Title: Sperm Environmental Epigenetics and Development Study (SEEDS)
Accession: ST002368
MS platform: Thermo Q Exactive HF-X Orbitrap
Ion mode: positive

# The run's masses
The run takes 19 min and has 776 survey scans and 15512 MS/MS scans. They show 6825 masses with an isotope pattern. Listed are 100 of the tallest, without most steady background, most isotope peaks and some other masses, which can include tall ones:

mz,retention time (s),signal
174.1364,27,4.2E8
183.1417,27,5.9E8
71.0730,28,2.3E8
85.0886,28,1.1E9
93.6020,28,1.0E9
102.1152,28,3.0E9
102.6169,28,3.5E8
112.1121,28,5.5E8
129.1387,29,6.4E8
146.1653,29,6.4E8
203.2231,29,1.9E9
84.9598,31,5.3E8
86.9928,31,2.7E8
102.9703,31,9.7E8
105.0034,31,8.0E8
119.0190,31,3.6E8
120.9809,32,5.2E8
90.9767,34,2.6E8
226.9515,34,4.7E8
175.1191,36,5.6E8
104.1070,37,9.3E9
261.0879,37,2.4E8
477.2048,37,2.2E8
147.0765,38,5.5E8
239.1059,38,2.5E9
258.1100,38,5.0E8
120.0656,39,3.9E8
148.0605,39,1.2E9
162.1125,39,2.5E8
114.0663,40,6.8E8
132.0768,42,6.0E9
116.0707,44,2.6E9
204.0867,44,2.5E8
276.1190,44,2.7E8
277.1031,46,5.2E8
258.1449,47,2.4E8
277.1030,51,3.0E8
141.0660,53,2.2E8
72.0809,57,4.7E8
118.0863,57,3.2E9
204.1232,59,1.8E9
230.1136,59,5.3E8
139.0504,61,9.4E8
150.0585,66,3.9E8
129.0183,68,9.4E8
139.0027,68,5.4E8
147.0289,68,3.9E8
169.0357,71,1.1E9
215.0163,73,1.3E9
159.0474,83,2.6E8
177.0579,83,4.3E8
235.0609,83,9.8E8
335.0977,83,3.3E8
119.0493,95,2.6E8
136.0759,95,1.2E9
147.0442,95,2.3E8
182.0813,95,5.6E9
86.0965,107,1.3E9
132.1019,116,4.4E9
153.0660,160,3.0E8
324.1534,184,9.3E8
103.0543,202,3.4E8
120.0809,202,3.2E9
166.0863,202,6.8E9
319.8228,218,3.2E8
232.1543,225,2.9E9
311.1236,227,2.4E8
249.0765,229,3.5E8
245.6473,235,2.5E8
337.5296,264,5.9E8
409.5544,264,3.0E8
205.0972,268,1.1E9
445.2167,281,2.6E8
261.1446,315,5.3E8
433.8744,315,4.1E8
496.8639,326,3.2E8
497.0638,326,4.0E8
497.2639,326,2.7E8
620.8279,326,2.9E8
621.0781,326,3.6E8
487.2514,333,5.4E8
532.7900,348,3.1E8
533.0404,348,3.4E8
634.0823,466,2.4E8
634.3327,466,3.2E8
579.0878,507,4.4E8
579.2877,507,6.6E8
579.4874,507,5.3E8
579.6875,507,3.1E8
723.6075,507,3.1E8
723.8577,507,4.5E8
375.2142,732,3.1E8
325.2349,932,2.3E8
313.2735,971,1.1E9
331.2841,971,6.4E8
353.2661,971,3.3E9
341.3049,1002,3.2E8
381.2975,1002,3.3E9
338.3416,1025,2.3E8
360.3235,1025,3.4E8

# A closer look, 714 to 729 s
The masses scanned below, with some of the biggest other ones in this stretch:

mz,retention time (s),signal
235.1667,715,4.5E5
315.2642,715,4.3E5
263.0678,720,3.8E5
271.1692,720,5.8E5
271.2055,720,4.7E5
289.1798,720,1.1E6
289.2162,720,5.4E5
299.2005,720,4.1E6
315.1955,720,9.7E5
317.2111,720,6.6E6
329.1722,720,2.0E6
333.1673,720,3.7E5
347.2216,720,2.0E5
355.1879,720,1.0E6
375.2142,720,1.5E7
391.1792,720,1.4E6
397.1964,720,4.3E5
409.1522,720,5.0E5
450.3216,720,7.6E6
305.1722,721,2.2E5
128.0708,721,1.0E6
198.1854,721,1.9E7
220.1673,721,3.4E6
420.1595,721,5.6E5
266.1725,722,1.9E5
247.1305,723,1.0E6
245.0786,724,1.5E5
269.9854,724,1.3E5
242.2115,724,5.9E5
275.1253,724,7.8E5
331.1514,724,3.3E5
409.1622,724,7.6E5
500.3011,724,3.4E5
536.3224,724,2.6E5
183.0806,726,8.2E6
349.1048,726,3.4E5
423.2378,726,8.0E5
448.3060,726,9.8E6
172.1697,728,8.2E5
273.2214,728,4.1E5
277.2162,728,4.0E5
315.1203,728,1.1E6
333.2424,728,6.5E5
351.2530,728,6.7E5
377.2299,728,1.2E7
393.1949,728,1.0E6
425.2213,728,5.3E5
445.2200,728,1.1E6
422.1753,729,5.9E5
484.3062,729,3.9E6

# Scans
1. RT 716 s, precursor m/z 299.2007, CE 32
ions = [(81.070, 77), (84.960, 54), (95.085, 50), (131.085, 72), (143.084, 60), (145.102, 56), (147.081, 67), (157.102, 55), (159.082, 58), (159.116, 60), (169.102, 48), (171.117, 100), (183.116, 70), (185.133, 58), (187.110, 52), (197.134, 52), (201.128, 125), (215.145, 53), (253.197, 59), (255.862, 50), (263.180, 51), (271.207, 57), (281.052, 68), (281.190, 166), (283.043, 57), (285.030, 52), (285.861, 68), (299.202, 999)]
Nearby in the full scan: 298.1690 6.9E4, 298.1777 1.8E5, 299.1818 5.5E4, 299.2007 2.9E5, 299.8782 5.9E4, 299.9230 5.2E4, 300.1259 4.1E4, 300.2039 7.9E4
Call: The ion is C20H27O2+. (p = 1.00).
Peak formulas, by exact mass: m/z 299.202 precursor; m/z 281.190 C20H25O+ (loss of H2O); m/z 271.207 C19H27O+ (loss of CO); m/z 263.180 C20H23+ (loss of 2 H2O); m/z 201.128 C14H17O+ (loss of C6H10O); m/z 185.133 C14H17+; m/z 183.116 C14H15+; m/z 171.117 C13H15+; m/z 169.102 C13H13+; m/z 159.116 C12H15+; m/z 157.102 C12H13+; m/z 147.081 C10H11O+; m/z 145.102 C11H13+; m/z 131.085 C10H11+; m/z 95.085 C7H11+; m/z 81.070 C6H9+
Ranked candidates for C20H30O4 [M+H-2H2O]+: 12% Prostaglandin J2, CCCCCC(O)C=CC1C(=O)C=CC1CC=CCCCC(=O)O; 88% other

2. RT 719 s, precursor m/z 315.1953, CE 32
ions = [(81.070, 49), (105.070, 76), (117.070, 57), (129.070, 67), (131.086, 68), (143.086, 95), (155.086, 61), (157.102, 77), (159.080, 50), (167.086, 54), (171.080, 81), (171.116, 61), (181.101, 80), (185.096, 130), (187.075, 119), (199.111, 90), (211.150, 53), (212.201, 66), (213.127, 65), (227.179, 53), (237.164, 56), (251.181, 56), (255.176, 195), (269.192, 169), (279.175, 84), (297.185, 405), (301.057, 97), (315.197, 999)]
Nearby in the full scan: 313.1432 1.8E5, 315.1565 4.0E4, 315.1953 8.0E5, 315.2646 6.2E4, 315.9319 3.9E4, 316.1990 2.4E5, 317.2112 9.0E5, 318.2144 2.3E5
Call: The ion is C20H27O3+. (p = 1.00).
Peak formulas, by exact mass: m/z 315.197 precursor; m/z 297.185 C20H25O2+ (loss of H2O); m/z 279.175 C20H23O+ (loss of 2 H2O); m/z 251.181 C19H23+ (loss of CH2O2 + H2O); m/z 237.164 C18H21+ (loss of C2H6O3); m/z 227.179 C17H23+ (loss of C3H4O3); m/z 213.127 C15H17O+; m/z 199.111 C14H15O+; m/z 187.075 C12H11O2+; m/z 185.096 C13H13O+; m/z 181.101 C14H13+; m/z 171.116 C13H15+; m/z 167.086 C13H11+; m/z 159.080 C11H11O+; m/z 157.102 C12H13+; m/z 155.086 C12H11+; m/z 143.086 C11H11+; m/z 131.086 C10H11+; m/z 129.070 C10H9+; m/z 117.070 C9H9+; m/z 105.070 C8H9+; m/z 81.070 C6H9+

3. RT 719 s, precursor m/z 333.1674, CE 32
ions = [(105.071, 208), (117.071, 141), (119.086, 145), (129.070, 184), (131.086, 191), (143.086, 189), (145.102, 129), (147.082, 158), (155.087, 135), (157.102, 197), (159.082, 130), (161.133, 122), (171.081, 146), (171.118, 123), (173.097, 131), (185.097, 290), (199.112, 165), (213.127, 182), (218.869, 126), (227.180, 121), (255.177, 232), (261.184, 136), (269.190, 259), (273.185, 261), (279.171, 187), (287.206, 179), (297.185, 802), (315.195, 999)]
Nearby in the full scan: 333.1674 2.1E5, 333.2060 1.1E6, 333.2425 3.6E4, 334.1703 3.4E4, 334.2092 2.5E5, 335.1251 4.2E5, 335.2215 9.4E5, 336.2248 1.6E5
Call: Low-mass fragments fit 161.133 C12H17+, 129.070 C10H9+, 119.086 C9H11+, 105.071 C8H9+. The spectrum may be mixed.

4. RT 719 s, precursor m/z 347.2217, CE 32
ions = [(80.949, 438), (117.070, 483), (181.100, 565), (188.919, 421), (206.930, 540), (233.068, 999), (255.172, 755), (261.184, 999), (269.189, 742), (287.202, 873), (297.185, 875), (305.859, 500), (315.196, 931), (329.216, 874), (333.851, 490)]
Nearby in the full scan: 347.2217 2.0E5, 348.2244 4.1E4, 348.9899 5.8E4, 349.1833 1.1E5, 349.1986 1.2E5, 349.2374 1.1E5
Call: The ion is C21H31O4+.

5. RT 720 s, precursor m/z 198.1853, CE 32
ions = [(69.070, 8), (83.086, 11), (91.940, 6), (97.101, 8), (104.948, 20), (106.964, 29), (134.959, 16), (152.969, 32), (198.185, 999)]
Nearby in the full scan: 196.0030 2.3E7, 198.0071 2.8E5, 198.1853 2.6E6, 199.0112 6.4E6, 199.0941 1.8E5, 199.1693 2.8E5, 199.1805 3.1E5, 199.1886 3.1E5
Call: Tentative composition C12H24NO+.

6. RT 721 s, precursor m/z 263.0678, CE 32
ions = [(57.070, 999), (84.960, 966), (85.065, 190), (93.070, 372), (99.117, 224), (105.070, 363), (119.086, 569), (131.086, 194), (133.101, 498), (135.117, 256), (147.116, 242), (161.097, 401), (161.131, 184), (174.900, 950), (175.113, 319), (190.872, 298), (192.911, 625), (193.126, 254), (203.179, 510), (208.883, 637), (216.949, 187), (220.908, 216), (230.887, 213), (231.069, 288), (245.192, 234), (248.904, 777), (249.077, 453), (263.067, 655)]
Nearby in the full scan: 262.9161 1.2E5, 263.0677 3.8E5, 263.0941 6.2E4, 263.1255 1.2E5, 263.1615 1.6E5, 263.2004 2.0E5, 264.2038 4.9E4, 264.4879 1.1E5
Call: Low-mass fragments fit 119.086 C9H11+, 105.070 C8H9+, 99.117 C7H15+, 93.070 C7H9+, 57.070 C4H9+. The spectrum may be mixed.

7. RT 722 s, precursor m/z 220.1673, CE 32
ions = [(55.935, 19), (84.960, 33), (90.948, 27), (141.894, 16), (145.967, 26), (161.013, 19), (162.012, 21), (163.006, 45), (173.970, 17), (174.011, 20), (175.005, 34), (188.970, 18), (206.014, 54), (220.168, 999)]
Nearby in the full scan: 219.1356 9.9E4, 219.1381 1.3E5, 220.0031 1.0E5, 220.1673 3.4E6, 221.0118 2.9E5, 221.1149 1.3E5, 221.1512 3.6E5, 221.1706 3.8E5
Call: Tentative composition C12H23NNaO+. Another ion of the same compound would help confirm this.

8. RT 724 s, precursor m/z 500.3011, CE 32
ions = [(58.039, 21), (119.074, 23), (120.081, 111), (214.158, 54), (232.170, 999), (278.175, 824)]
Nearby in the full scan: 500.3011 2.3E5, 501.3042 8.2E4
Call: Level 4: C29H42NO6+.
Peak formulas, by exact mass: m/z 278.175 C16H24NO3+; m/z 232.170 C15H22NO+; m/z 214.158 C15H20N+; m/z 120.081 C8H10N+

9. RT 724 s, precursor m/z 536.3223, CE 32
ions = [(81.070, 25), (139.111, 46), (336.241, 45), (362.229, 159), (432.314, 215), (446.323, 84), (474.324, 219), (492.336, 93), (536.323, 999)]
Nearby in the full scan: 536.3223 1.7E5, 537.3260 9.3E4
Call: Low-mass fragments fit 139.111 C9H15O+, 81.070 C6H9+.

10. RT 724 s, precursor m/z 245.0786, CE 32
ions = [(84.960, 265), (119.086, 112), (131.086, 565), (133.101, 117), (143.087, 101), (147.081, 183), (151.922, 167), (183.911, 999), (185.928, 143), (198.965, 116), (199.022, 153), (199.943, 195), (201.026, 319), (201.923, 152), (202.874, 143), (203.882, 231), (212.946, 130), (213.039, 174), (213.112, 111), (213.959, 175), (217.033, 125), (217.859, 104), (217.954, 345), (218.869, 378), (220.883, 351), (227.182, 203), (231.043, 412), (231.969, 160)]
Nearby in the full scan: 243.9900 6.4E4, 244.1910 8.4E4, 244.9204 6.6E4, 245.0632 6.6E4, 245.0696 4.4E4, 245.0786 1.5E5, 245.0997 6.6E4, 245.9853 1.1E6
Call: Low-mass fragments fit 133.101 C10H13+, 119.086 C9H11+. The spectrum may be mixed.

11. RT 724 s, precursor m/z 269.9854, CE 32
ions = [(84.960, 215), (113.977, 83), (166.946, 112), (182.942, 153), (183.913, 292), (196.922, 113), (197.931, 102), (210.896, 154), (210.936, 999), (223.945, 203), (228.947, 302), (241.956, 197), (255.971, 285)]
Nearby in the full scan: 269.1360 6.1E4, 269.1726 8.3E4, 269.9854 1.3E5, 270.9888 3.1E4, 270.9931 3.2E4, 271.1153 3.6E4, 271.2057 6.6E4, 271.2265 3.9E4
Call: Likely inorganic or metal-containing ion. (p = 0.80)

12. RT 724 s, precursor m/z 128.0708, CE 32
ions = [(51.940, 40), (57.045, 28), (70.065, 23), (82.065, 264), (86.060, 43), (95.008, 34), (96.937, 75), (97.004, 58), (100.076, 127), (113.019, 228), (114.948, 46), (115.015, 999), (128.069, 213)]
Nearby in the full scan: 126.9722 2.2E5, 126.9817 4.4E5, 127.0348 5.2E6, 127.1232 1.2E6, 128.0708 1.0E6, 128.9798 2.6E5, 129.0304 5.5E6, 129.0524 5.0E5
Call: The ion is C6H10NO2+. This scan alone may not settle the call. Much of the strong signal is not assigned to this ion.

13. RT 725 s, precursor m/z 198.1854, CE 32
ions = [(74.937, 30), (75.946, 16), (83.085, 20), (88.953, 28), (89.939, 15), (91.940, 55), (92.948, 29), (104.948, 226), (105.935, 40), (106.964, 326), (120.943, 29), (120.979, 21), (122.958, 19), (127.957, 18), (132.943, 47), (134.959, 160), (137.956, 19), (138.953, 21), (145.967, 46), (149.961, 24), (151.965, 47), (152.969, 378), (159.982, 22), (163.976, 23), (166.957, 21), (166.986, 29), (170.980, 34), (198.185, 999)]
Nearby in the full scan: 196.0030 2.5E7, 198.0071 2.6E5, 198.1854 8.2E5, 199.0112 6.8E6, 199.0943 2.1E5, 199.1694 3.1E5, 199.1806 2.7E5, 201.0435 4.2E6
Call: Likely inorganic or metal-containing ion. (p = 0.80)

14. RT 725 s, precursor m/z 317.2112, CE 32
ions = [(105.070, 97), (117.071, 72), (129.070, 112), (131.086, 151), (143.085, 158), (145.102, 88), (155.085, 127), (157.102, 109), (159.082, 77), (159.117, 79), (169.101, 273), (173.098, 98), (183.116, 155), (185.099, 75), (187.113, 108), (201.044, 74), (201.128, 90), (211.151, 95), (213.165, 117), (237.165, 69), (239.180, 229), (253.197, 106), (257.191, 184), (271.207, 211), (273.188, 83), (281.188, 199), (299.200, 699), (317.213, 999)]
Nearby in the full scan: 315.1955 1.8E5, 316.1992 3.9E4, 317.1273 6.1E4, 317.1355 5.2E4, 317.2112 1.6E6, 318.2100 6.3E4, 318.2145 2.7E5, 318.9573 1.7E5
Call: The ion is C20H29O3+. (p = 1.00).
Peak formulas, by exact mass: m/z 317.213 precursor; m/z 299.200 C20H27O2+ (loss of H2O); m/z 271.207 C19H27O+ (loss of CH2O2); m/z 257.191 C18H25O+ (loss of C2H4O2); m/z 239.180 C18H23+ (loss of C2H6O3); m/z 237.165 C18H21+; m/z 201.128 C14H17O+; m/z 187.113 C13H15O+; m/z 183.116 C14H15+; m/z 169.101 C13H13+; m/z 159.117 C12H15+; m/z 157.102 C12H13+; m/z 155.085 C12H11+; m/z 145.102 C11H13+; m/z 143.085 C11H11+; m/z 131.086 C10H11+; m/z 129.070 C10H9+; m/z 117.071 C9H9+; m/z 105.070 C8H9+

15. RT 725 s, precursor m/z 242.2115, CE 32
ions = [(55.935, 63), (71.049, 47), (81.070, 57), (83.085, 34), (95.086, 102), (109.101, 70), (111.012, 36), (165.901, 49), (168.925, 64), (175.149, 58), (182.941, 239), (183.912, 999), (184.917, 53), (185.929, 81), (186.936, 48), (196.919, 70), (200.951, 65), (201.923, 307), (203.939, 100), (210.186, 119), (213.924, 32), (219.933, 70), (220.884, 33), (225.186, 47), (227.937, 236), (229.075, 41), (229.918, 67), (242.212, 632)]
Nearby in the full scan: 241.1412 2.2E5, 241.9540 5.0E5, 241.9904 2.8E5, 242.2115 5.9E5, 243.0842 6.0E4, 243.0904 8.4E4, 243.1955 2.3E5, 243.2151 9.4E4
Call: Tentative composition C14H28NO2+. The call may need more than this one scan. Much of the strong signal is not assigned to this ion. The spectrum may be mixed.

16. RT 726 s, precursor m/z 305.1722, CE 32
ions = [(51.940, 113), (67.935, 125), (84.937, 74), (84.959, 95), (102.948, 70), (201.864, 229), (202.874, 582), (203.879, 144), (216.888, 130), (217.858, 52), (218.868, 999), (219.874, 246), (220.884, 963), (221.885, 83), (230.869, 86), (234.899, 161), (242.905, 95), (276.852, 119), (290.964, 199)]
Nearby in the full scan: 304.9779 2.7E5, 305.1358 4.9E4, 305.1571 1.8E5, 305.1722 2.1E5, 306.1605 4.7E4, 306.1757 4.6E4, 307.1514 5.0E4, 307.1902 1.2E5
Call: Tentative composition C16H26NaO4+. Another ion of the same compound would help confirm this. Much of the strong signal is not assigned to this ion. The spectrum may be mixed.

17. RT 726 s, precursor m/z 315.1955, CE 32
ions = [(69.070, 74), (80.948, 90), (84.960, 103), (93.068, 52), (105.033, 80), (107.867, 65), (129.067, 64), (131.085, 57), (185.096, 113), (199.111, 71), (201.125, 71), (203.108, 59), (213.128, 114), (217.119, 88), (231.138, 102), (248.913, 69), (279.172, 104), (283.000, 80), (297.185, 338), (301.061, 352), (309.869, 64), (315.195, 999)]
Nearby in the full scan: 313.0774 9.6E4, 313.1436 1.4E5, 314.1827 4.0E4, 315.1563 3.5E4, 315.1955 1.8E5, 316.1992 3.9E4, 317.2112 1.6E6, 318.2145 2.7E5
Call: The ion is C20H27O3+. This scan alone may not settle the call.

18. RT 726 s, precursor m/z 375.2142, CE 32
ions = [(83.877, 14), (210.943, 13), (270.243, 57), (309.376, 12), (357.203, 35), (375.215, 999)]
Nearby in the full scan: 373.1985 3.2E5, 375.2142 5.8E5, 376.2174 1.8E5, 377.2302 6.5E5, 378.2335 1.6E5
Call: Likely formula C20H32O5 ([M+Na]+, ion C20H32NaO5+).

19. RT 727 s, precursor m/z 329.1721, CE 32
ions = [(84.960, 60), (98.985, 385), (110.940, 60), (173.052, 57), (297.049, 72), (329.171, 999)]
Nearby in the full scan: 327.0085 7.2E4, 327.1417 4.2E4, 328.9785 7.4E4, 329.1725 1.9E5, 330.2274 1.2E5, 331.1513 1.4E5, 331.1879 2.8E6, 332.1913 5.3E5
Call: Tentative composition C18H26NaO4+. This scan alone may not settle the call. (p = 0.79)

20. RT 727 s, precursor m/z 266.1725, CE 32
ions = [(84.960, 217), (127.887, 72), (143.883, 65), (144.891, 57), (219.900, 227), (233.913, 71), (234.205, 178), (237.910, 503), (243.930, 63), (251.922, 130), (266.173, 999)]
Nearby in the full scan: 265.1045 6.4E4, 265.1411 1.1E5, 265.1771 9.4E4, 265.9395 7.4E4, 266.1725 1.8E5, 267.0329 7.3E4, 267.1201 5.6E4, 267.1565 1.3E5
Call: Likely inorganic or metal-containing ion. (p = 0.80)

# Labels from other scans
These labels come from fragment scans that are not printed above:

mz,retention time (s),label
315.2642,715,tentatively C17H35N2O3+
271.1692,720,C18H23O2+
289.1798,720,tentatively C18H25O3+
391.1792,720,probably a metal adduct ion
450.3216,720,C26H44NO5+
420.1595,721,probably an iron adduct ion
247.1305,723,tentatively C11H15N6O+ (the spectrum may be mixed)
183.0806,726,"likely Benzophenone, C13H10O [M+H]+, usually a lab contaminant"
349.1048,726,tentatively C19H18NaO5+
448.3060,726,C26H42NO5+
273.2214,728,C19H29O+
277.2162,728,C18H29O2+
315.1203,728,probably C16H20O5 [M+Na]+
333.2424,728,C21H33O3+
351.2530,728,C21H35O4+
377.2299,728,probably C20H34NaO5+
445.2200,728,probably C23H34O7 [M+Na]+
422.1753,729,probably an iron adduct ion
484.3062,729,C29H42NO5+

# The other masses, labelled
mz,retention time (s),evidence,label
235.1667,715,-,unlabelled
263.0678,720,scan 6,unlabelled
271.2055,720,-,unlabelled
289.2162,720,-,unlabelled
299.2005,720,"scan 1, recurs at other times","C20H27O2+ (perhaps background, or a peak's tail)"
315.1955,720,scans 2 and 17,C20H27O3+
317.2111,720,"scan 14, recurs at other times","C20H29O3+ (perhaps background, or a peak's tail)"
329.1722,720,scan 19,tentatively C18H26NaO4+
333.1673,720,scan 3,unlabelled
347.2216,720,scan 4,probably C21H31O4+
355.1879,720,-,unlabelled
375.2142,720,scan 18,probably C20H32O5 [M+Na]+
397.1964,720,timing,probably [M+2Na-H]+ of the molecule that gives 375.2142 (C20H32O5)
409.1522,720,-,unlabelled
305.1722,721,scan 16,tentatively C16H26NaO4+ (the spectrum may be mixed)
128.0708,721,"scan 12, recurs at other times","probably C6H10NO2+ (the spectrum may be mixed) (perhaps background, or a peak's tail)"
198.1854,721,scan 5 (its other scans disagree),tentatively C12H24NO+
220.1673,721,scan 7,tentatively C12H23NNaO+
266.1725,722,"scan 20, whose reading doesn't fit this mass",unlabelled
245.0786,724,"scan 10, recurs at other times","unlabelled (perhaps background, or a peak's tail)"
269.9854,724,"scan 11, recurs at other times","probably an inorganic or metal-containing ion (perhaps background, or a peak's tail)"
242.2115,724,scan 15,tentatively C14H28NO2+ (the spectrum may be mixed)
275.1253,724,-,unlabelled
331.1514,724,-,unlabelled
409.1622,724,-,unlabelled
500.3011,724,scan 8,C29H42NO6+
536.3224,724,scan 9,unlabelled
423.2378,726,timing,probably [M+H]+ of the molecule that gives 445.2200 (C23H34O7)
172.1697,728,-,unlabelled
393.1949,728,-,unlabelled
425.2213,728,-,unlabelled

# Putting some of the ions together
- At 720 s, 2 masses probably come from one molecule, C20H32O5: 375.2142 [M+Na]+ and 397.1964 [M+2Na-H]+.
- At 728 s, 2 masses probably come from one molecule, C23H34O7: 445.2200 [M+Na]+ and 423.2378 [M+H]+.